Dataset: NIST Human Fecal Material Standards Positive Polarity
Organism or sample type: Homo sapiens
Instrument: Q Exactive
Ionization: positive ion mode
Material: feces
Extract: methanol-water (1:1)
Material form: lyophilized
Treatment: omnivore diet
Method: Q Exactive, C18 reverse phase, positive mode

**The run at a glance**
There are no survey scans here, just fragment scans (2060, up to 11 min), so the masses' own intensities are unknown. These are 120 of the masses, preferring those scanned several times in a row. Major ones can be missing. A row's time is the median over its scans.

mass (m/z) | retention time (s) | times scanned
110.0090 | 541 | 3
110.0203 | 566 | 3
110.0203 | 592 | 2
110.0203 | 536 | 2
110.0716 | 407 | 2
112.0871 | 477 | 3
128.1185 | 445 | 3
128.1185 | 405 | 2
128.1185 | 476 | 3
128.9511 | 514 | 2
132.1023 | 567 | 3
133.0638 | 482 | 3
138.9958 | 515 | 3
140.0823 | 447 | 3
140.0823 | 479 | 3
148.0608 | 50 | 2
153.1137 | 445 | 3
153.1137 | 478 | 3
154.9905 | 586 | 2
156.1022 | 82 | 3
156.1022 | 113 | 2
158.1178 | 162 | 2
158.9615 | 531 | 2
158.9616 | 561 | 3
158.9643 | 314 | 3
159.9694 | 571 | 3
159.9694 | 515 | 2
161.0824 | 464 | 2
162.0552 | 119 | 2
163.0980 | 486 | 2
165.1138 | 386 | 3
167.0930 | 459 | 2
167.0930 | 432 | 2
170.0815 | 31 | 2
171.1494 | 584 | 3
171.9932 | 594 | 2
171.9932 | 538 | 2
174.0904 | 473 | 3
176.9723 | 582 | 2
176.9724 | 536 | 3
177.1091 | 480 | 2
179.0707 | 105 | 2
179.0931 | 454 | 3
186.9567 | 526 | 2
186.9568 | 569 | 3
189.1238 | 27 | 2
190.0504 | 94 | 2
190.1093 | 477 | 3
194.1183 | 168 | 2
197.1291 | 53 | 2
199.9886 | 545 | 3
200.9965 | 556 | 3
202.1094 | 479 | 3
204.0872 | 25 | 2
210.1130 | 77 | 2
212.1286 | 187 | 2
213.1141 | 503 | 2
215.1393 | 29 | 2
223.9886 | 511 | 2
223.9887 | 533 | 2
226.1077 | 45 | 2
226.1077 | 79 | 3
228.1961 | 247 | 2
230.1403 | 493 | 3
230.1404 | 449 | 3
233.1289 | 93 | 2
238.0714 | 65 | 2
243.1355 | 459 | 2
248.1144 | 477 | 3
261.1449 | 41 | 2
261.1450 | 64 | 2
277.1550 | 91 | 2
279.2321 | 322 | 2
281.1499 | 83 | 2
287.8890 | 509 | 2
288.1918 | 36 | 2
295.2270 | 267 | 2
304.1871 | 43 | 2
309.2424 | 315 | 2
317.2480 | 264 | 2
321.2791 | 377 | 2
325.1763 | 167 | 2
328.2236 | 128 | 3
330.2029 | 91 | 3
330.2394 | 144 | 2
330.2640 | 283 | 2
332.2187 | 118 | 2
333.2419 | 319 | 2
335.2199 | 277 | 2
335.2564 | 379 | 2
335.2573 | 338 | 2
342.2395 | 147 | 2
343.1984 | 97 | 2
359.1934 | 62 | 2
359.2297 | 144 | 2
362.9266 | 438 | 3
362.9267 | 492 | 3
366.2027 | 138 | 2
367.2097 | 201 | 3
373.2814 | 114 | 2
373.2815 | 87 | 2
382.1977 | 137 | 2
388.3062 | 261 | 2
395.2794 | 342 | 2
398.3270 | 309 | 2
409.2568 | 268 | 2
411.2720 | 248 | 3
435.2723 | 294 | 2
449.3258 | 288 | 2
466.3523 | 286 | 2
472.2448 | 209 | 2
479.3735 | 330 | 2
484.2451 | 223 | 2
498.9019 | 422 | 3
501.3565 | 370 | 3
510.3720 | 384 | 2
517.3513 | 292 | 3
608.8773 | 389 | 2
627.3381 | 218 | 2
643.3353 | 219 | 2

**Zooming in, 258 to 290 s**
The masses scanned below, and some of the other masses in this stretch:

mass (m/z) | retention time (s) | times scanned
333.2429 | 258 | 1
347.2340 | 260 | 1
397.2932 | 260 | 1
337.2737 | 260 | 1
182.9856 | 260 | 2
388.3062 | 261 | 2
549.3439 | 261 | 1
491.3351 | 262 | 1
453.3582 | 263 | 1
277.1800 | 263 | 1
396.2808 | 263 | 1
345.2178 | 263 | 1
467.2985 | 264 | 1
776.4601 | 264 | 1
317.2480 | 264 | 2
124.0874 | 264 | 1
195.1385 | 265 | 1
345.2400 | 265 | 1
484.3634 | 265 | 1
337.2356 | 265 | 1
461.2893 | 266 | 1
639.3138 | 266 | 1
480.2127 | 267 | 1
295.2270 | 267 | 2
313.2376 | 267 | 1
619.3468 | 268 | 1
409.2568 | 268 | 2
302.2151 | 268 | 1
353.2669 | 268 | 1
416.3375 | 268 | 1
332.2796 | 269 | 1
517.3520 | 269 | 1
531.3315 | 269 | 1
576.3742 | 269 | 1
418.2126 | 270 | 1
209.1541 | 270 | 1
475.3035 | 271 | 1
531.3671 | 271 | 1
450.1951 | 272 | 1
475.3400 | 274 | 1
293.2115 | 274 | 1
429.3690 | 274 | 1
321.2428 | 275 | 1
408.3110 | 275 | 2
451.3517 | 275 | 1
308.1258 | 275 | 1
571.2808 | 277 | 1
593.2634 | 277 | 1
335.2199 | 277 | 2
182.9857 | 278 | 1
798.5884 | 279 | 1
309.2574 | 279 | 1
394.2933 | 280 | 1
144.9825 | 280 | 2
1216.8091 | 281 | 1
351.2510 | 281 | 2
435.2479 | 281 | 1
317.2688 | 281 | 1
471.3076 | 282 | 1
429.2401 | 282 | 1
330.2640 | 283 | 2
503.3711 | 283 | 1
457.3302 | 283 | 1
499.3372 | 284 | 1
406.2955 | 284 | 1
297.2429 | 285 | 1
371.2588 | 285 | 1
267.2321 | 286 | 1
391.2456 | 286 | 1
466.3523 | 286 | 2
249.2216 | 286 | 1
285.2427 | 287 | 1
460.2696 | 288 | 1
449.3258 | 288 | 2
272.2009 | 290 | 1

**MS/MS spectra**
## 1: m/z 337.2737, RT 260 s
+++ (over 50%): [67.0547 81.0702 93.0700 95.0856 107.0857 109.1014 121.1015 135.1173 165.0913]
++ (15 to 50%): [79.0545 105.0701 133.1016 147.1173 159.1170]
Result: Level 3: related to FA 20:3, with +CH2O (+30.0106 Da). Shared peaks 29, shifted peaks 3. Ion C21H37O3+, neutral C21H36O3. Treat the relationship as a lead only.
Peak assignments: 67.0547 = C5H7+; 79.0545 = C6H7+; 81.0702 = C6H9+; 93.0700 = C7H9+; 95.0856 = C7H11+; 105.0701 = C8H9+; 107.0857 = C8H11+; 109.1014 = C8H13+; 121.1015 = C9H13+; 133.1016 = C10H13+; 135.1173 = C10H15+; 147.1173 = C11H15+; 159.1170 = C12H15+; 165.0913 = C10H13O2+

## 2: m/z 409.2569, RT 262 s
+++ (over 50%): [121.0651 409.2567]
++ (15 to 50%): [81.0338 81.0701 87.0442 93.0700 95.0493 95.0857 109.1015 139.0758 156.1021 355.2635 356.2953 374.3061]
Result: Tentative composition C21H38NaO6+. Another ion of the same compound would help confirm this.
Peak assignments: 81.0338 = C5H5O+; 81.0701 = C6H9+; 87.0442 = C4H7O2+; 93.0700 = C7H9+; 95.0493 = C6H7O+; 95.0857 = C7H11+; 109.1015 = C8H13+; 121.0651 = C8H9O+; 139.0758 = C8H11O2+; 409.2567 = C21H38NaO6+ precursor

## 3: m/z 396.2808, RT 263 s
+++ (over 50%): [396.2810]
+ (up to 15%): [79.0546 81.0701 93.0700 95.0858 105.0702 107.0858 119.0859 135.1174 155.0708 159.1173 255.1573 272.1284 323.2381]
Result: Tentative composition C21H40NaO5+. What was isolated is the M+1 isotope of that ion.

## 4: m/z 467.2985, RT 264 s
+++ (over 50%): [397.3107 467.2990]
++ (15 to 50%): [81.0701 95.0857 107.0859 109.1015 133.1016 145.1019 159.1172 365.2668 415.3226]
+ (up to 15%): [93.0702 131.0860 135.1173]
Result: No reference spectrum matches. Formula: undetermined. Small ions: 159.1172 C12H15+, 145.1019 C11H13+, 135.1173 C10H15+, 133.1016 C10H13+, 131.0860 C10H11+, 109.1015 C8H13+, 107.0859 C8H11+, 95.0857 C7H11+, 93.0702 C7H9+, 81.0701 C6H9+.

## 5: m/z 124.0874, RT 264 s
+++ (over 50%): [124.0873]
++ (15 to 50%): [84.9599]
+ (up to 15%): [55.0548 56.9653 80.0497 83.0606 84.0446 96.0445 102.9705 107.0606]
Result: Tentative composition C6H10N3+. May be an in-source fragment.

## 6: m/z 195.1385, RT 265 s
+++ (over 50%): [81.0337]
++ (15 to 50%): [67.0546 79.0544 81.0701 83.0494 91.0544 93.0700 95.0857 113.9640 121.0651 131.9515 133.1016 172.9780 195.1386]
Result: C12H19O2+; most likely C12H18O2 as [M+H]+. No structure assigned.
Peak assignments: 67.0546 = C5H7+; 79.0544 = C6H7+; 81.0337 = C5H5O+; 81.0701 = C6H9+; 83.0494 = C5H7O+; 91.0544 = C7H7+; 93.0700 = C7H9+; 95.0857 = C7H11+; 121.0651 = C8H9O+ (loss of C4H10O); 133.1016 = C10H13+ (loss of C2H6O2); 195.1386 = C12H19O2+ precursor

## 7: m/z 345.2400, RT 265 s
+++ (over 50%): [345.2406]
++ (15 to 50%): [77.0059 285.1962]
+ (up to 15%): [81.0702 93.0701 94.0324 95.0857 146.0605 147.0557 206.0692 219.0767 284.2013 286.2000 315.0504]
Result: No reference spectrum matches. Formula: undetermined. Small ions: 95.0857 C7H11+, 93.0701 C7H9+, 81.0702 C6H9+.

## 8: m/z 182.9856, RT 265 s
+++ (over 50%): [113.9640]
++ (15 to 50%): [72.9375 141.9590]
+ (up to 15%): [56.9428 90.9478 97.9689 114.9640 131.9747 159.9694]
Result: Reads as inorganic or metal-containing ion.

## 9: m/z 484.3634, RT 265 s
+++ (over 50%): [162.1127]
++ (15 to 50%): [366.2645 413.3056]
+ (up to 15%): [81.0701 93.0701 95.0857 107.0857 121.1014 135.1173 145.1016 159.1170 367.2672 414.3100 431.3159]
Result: Tentative composition C27H50NO6+. Likely class: Steroids and steroid derivatives.
Peak assignments: 81.0701 = C6H9+; 93.0701 = C7H9+; 95.0857 = C7H11+; 107.0857 = C8H11+; 121.1014 = C9H13+; 135.1173 = C10H15+; 145.1016 = C11H13+; 159.1170 = C12H15+; 162.1127 = C7H16NO3+; 366.2645 = C21H36NO4+; 413.3056 = C27H41O3+; 431.3159 = C27H43O4+ (loss of 2 H2O + NH3)

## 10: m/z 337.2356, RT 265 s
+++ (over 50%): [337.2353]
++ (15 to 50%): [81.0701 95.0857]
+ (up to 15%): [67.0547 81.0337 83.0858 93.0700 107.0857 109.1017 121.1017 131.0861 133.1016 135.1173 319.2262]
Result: Tentative composition C18H34NaO4+.
Peak assignments: 67.0547 = C5H7+; 81.0337 = C5H5O+; 81.0701 = C6H9+; 83.0858 = C6H11+; 93.0700 = C7H9+; 95.0857 = C7H11+; 107.0857 = C8H11+; 109.1017 = C8H13+; 121.1017 = C9H13+; 131.0861 = C10H11+; 133.1016 = C10H13+; 135.1173 = C10H15+; 319.2262 = C18H32NaO3+ (loss of H2O); 337.2353 = C18H34NaO4+ precursor

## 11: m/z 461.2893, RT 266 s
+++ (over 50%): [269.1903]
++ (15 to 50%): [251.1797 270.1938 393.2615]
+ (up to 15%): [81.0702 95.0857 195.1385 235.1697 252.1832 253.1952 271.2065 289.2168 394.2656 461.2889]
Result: Tentative composition C27H41O6+. A better scan would help confirm this.
Peak assignments: 81.0702 = C6H9+; 95.0857 = C7H11+; 195.1385 = C12H19O2+; 235.1697 = C15H23O2+; 251.1797 = C19H23+; 253.1952 = C19H25+; 269.1903 = C19H25O+; 271.2065 = C19H27O+; 289.2168 = C19H29O2+; 461.2889 = C27H41O6+ precursor

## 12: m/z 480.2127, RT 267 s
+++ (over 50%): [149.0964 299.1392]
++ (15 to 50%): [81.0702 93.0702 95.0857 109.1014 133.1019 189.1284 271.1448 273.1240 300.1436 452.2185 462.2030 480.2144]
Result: Tentative composition C26H30N3O6+.
Peak assignments: 81.0702 = C6H9+; 93.0702 = C7H9+; 95.0857 = C7H11+; 109.1014 = C8H13+; 133.1019 = C10H13+; 149.0964 = C10H13O+; 189.1284 = C13H17O+; 271.1448 = C16H19N2O2+; 273.1240 = C15H17N2O3+; 299.1392 = C17H19N2O3+; 452.2185 = C25H30N3O5+ (loss of CO); 462.2030 = C26H28N3O5+ (loss of H2O); 480.2144 = C26H30N3O6+ precursor
Structure candidates for C26H29N3O6 [M+H]+, most likely first: C=CC1=C(C)C(=Cc2[nH]c(Cc3[nH]c(C=O)c(C)c3CCC(=O)O)c(CCC(=O)O)c2C)NC1=O 0.05; C=CC1=C(C)C(=O)NC1=Cc1[nH]c(Cc2[nH]c(C=O)c(C)c2CCC(=O)O)c(CCC(=O)O)c1C 0.05; something else 0.90

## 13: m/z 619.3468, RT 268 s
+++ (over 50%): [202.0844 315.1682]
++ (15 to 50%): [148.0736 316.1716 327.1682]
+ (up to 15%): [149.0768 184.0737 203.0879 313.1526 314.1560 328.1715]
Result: Likely Stercobilinogen, CCC1C(=O)NC(Cc2[nH]c(Cc3[nH]c(CC4NC(=O)C(C)C4CC)c(C)c3CCC(=O)O)c(CCC(=O)O)c2C)C1C (C33H48N4O6, [M+Na]+).
Peak assignments: 148.0736 = C7H11NNaO+; 202.0844 = C10H13NNaO2+; 315.1682 = C16H24N2NaO3+
Structure candidates for C33H48N4O6 [M+Na]+, most likely first: Stercobilinogen, CCC1C(=O)NC(Cc2[nH]c(Cc3[nH]c(CC4NC(=O)C(C)C4CC)c(C)c3CCC(=O)O)c(CCC(=O)O)c2C)C1C 0.77; something else 0.23

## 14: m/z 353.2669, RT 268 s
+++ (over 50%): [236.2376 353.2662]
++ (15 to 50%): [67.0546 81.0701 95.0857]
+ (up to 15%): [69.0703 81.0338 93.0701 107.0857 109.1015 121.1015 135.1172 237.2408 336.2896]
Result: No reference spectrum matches. Formula: undetermined. Small ions: 135.1172 C10H15+, 121.1015 C9H13+, 109.1015 C8H13+, 107.0857 C8H11+, 95.0857 C7H11+, 93.0701 C7H9+, 81.0701 C6H9+, 81.0338 C5H5O+, 69.0703 C5H9+, 67.0546 C5H7+.

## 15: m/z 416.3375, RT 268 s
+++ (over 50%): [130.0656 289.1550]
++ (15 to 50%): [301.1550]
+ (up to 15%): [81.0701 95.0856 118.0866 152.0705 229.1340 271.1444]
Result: Tentative composition C23H46NO5+. This spectrum alone may not be enough to confirm it. Much of the strong signal is not assigned to this ion.

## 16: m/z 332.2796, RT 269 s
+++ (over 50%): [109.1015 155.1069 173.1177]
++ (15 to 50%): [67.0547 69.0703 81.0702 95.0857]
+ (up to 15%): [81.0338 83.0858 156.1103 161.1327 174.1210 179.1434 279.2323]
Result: C18H38NO4+; most likely C18H34O4 as [M+NH4]+. No structure assigned. Likely class: Fatty Acyls.
Peak assignments: 67.0547 = C5H7+; 69.0703 = C5H9+; 81.0338 = C5H5O+; 81.0702 = C6H9+; 83.0858 = C6H11+; 95.0857 = C7H11+; 109.1015 = C8H13+; 155.1069 = C9H15O2+; 161.1327 = C12H17+; 173.1177 = C9H17O3+; 179.1434 = C12H19O+; 279.2323 = C18H31O2+ (loss of 2 H2O + NH3)

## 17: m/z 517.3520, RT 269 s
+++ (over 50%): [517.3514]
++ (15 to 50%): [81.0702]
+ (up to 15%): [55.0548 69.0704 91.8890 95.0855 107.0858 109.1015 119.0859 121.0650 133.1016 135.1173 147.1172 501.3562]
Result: Tentative composition C31H49O6+.
Peak assignments: 55.0548 = C4H7+; 69.0704 = C5H9+; 81.0702 = C6H9+; 95.0855 = C7H11+; 107.0858 = C8H11+; 109.1015 = C8H13+; 119.0859 = C9H11+; 121.0650 = C8H9O+; 133.1016 = C10H13+; 135.1173 = C10H15+; 147.1172 = C11H15+; 517.3514 = C31H49O6+ precursor
Structure candidates for C31H48O6 [M+H]+, most likely first: Fusidic acid, CC(=O)OC1CC2(C)C(CC(O)C3C4(C)CCC(O)C(C)C4CCC32C)C1=C(CCC=C(C)C)C(=O)O 0.12; something else 0.88

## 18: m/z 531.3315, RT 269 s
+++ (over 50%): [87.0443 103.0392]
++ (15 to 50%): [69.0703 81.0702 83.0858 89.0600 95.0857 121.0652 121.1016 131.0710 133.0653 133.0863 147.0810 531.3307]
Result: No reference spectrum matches. Candidate ion formulas, none certain: C31H47O7+, score 0.52. The first would be C31H46O7 as [M+H]+. Assuming C31H47O7+: peaks explained: 147.0810 C10H11O+, 133.0653 C9H9O+, 131.0710 C6H11O3+, 121.1016 C9H13+, 121.0652 C8H9O+, 103.0392 C4H7O3+, 95.0857 C7H11+, 87.0443 C4H7O2+, 83.0858 C6H11+, 81.0702 C6H9+, 69.0703 C5H9+.

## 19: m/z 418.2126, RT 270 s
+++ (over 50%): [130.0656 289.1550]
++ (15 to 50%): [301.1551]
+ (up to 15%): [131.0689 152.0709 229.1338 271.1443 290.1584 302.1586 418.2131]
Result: C25H28N3O3+; most likely C25H27N3O3 as [M+H]+. No structure assigned.
Peak assignments: 130.0656 = C9H8N+; 229.1338 = C14H17N2O+; 289.1550 = C16H21N2O3+; 301.1551 = C17H21N2O3+; 418.2131 = C25H28N3O3+ precursor

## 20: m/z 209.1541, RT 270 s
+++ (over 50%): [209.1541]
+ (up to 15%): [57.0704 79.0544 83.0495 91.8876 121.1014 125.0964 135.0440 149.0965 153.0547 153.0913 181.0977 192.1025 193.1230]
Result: C13H21O2+; most likely C13H20O2 as [M+H]+. No structure assigned.
Peak assignments: 57.0704 = C4H9+; 79.0544 = C6H7+; 83.0495 = C5H7O+; 121.1014 = C9H13+ (loss of C4H8O2); 125.0964 = C8H13O+ (loss of C5H8O); 149.0965 = C10H13O+ (loss of C3H8O); 153.0913 = C9H13O2+ (loss of C4H8); 193.1230 = C12H17O2+ (loss of CH4); 209.1541 = C13H21O2+ precursor

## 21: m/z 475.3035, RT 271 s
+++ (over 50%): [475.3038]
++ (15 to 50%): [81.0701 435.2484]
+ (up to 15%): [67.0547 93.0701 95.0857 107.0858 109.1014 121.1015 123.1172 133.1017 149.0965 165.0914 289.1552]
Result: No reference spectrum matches. Formula: undetermined. Small ions: 149.0965 C10H13O+, 133.1017 C10H13+, 123.1172 C9H15+, 121.1015 C9H13+, 109.1014 C8H13+, 107.0858 C8H11+, 95.0857 C7H11+, 93.0701 C7H9+, 81.0701 C6H9+, 67.0547 C5H7+.

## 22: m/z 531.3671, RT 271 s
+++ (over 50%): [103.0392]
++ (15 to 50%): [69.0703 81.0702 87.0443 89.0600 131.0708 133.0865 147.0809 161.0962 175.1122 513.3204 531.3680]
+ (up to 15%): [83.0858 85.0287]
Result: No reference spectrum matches. Formula: undetermined. Small ions: 133.0865 C6H13O3+, 131.0708 C6H11O3+, 103.0392 C4H7O3+, 89.0600 C4H9O2+, 87.0443 C4H7O2+, 85.0287 C4H5O2+, 83.0858 C6H11+, 81.0702 C6H9+, 69.0703 C5H9+. Often a marker: 133.0865 (polyethylene glycol unit), 89.0600 (polyethylene glycol unit); isomers are possible.

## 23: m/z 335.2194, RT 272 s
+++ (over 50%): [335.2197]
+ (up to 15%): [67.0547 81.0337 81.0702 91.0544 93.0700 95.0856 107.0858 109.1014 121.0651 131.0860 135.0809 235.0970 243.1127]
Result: C18H32NaO4+; most likely C18H32O4 as [M+Na]+. No structure assigned. A better scan would help confirm this.
Peak assignments: 67.0547 = C5H7+; 81.0337 = C5H5O+; 81.0702 = C6H9+; 91.0544 = C7H7+; 93.0700 = C7H9+; 95.0856 = C7H11+; 107.0858 = C8H11+; 109.1014 = C8H13+; 121.0651 = C8H9O+; 131.0860 = C10H11+; 135.0809 = C9H11O+; 335.2197 = C18H32NaO4+ precursor

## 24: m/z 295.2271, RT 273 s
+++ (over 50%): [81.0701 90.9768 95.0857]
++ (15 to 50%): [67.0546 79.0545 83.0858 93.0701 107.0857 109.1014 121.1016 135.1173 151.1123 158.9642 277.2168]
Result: C18H31O3+; most likely C18H30O3 as [M+H]+. No structure assigned.
Peak assignments: 67.0546 = C5H7+; 79.0545 = C6H7+; 81.0701 = C6H9+; 83.0858 = C6H11+; 93.0701 = C7H9+; 95.0857 = C7H11+; 107.0857 = C8H11+; 109.1014 = C8H13+; 121.1016 = C9H13+; 135.1173 = C10H15+; 151.1123 = C10H15O+; 277.2168 = C18H29O2+ (loss of H2O)

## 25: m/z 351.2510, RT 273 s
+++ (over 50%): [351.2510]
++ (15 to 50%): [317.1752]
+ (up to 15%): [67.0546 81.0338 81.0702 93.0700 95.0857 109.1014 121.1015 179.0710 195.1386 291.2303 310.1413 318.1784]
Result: C19H36NaO4+; most likely C19H36O4 as [M+Na]+. No structure assigned.
Peak assignments: 67.0546 = C5H7+; 81.0338 = C5H5O+; 81.0702 = C6H9+; 93.0700 = C7H9+; 95.0857 = C7H11+; 109.1014 = C8H13+; 121.1015 = C9H13+; 195.1386 = C12H19O2+; 291.2303 = C17H32NaO2+ (loss of C2H4O2); 351.2510 = C19H36NaO4+ precursor
Structure candidates for C19H36O4 [M+Na]+, most likely first: Avocadene 1-acetate, C=CCCCCCCCCCCCC(O)CC(O)COC(C)=O 0.14; something else 0.86

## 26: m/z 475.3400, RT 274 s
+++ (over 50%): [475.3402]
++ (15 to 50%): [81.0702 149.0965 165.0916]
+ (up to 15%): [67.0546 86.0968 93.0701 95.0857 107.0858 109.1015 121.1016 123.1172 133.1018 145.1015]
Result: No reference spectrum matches. Candidate ion formulas, none certain: C24H47N2O7+, score 0.10. Small ions: 165.0916 C10H13O2+, 149.0965 C10H13O+, 145.1015 C11H13+, 133.1018 C10H13+, 123.1172 C9H15+, 121.1016 C9H13+, 109.1015 C8H13+, 107.0858 C8H11+, 95.0857 C7H11+, 93.0701 C7H9+, 86.0968 C5H12N+, 81.0702 C6H9+, 67.0546 C5H7+. Often a marker: 86.0968 (leucine or isoleucine immonium); isomers are possible.

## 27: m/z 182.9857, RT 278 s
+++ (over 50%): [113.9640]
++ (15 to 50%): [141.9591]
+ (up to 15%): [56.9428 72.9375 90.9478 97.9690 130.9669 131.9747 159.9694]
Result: Reads as inorganic or metal-containing ion.

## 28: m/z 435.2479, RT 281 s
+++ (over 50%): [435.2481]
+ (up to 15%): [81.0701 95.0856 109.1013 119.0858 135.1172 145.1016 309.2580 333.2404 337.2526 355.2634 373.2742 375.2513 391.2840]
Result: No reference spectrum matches. Formula: undetermined. Small ions: 145.1016 C11H13+, 135.1172 C10H15+, 119.0858 C9H11+, 109.1013 C8H13+, 95.0856 C7H11+, 81.0701 C6H9+.

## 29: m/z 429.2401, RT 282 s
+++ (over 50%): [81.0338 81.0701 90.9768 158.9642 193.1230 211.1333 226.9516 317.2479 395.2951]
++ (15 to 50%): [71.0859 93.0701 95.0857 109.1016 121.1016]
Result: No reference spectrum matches. Formula: undetermined. Small ions: 121.1016 C9H13+, 109.1016 C8H13+, 95.0857 C7H11+, 93.0701 C7H9+, 81.0701 C6H9+, 81.0338 C5H5O+, 71.0859 C5H11+.

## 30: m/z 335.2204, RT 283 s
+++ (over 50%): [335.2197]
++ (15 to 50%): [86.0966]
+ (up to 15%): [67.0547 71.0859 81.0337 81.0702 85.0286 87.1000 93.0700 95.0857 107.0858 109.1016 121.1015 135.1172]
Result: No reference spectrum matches. Formula: undetermined. Small ions: 135.1172 C10H15+, 121.1015 C9H13+, 109.1016 C8H13+, 107.0858 C8H11+, 95.0857 C7H11+, 93.0700 C7H9+, 86.0966 C5H12N+, 85.0286 C4H5O2+, 81.0702 C6H9+, 81.0337 C5H5O+, 71.0859 C5H11+, 67.0547 C5H7+. Often a marker: 86.0966 (leucine or isoleucine immonium); isomers are possible.

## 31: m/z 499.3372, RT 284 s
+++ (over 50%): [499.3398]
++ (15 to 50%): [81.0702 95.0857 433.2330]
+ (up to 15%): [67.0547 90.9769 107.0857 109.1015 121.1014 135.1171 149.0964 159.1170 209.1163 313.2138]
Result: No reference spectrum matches. Formula: undetermined. Small ions: 159.1170 C12H15+, 149.0964 C10H13O+, 135.1171 C10H15+, 121.1014 C9H13+, 109.1015 C8H13+, 107.0857 C8H11+, 95.0857 C7H11+, 81.0702 C6H9+, 67.0547 C5H7+.

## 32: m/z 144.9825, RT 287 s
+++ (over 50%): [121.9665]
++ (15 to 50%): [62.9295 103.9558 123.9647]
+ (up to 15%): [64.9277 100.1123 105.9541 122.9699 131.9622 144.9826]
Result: Reads as inorganic or metal-containing ion.

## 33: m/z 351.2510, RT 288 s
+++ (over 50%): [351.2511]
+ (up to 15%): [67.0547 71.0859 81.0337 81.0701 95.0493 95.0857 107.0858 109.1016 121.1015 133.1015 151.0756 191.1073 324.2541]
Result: Tentative composition C19H36NaO4+. A better scan would help confirm this.
Peak assignments: 67.0547 = C5H7+; 71.0859 = C5H11+; 81.0337 = C5H5O+; 81.0701 = C6H9+; 95.0493 = C6H7O+; 95.0857 = C7H11+; 107.0858 = C8H11+; 109.1016 = C8H13+; 121.1015 = C9H13+; 133.1015 = C10H13+; 151.0756 = C9H11O2+; 351.2511 = C19H36NaO4+ precursor

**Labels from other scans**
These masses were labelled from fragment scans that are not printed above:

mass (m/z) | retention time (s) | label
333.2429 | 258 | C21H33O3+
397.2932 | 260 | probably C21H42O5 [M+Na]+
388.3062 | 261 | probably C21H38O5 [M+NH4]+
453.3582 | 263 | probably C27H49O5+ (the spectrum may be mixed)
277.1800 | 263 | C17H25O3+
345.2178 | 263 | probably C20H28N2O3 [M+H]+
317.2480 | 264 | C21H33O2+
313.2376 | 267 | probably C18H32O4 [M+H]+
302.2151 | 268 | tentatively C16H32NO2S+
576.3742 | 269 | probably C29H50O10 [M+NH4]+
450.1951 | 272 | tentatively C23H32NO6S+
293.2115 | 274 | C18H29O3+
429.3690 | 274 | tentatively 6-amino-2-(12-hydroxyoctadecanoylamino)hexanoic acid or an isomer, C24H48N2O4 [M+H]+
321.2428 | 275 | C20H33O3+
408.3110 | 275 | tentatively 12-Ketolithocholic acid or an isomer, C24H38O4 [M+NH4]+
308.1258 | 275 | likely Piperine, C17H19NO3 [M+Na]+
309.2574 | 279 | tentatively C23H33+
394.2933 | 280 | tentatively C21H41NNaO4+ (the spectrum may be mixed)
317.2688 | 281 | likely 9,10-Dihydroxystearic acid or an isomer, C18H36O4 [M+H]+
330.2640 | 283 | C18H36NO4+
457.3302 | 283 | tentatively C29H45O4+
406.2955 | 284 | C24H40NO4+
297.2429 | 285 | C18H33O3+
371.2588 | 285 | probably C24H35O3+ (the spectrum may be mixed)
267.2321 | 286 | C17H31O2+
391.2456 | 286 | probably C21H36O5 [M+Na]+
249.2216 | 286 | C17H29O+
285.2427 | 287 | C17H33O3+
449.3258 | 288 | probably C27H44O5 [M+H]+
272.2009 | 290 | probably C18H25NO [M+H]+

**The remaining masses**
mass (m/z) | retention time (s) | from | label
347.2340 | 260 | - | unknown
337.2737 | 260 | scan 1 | C21H37O3+
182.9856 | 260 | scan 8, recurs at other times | probably an inorganic or metal-containing ion (perhaps background, or a peak's tail)
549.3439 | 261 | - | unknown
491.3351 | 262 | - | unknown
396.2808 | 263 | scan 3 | perhaps an isotope peak of C21H40NaO5+
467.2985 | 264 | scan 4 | unknown
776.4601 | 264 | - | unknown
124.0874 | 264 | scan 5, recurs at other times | tentatively C6H10N3+ (perhaps background, or a peak's tail)
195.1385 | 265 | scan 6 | probably C12H18O2 [M+H]+
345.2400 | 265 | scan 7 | unknown
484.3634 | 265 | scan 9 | tentatively C27H50NO6+
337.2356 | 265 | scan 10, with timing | probably [M+Na]+ of the molecule that gives 332.2796 (C18H34O4)
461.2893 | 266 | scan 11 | tentatively C27H41O6+
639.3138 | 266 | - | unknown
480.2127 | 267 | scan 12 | tentatively C26H30N3O6+
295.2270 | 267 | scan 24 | probably C18H30O3 [M+H]+
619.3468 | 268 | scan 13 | likely Stercobilinogen, C33H48N4O6 [M+Na]+
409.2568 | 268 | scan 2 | tentatively C21H38NaO6+
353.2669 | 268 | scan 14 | unknown
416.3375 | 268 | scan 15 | tentatively C23H46NO5+ (the spectrum may be mixed)
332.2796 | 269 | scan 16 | probably C18H34O4 [M+NH4]+
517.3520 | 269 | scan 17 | tentatively C31H49O6+
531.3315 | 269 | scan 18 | unknown
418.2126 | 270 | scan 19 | probably C25H27N3O3 [M+H]+
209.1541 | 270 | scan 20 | probably C13H20O2 [M+H]+
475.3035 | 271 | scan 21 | unknown
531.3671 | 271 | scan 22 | unknown
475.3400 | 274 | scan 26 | unknown
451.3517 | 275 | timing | probably [M+Na]+ of the molecule that gives 429.3690 (C24H48N2O4)
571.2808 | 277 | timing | probably [2M+H]+ of the molecule that gives 308.1258 (likely Piperine)
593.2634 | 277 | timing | probably [2M+Na]+ of the molecule that gives 308.1258 (likely Piperine)
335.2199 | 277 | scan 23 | probably C18H32O4 [M+Na]+
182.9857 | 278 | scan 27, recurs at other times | probably an inorganic or metal-containing ion (perhaps background, or a peak's tail)
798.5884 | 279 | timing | probably [2M+NH4]+ of the molecule that gives 408.3110 (tentatively 12-Ketolithocholic acid or an isomer)
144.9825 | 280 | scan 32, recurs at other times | probably an inorganic or metal-containing ion (perhaps background, or a peak's tail)
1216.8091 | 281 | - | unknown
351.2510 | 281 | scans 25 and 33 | probably C19H36O4 [M+Na]+
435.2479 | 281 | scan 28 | unknown
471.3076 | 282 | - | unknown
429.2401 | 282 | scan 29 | unknown
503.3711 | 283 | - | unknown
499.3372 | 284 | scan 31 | unknown
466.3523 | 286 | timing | probably [M+NH4]+ of the molecule that gives 449.3258 (C27H44O5)
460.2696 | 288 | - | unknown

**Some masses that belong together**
- At 269 s, 2 masses probably come from one molecule, C18H34O4: 332.2796 [M+NH4]+ and 337.2356 [M+Na]+.
- At 274 s, 2 masses probably come from one molecule, tentatively 6-amino-2-(12-hydroxyoctadecanoylamino)hexanoic acid or an isomer (C24H48N2O4): 429.3690 [M+H]+ and 451.3517 [M+Na]+.
- At 275 s, 2 masses probably come from one molecule, tentatively 12-Ketolithocholic acid or an isomer (C24H38O4): 408.3110 [M+NH4]+ and 798.5884 [2M+NH4]+.
- At 275 s, 3 masses probably come from one molecule, likely Piperine (C17H19NO3): 308.1258 [M+Na]+, 571.2808 [2M+H]+ and 593.2634 [2M+Na]+.
- At 288 s, 2 masses probably come from one molecule, C27H44O5: 449.3258 [M+H]+ and 466.3523 [M+NH4]+.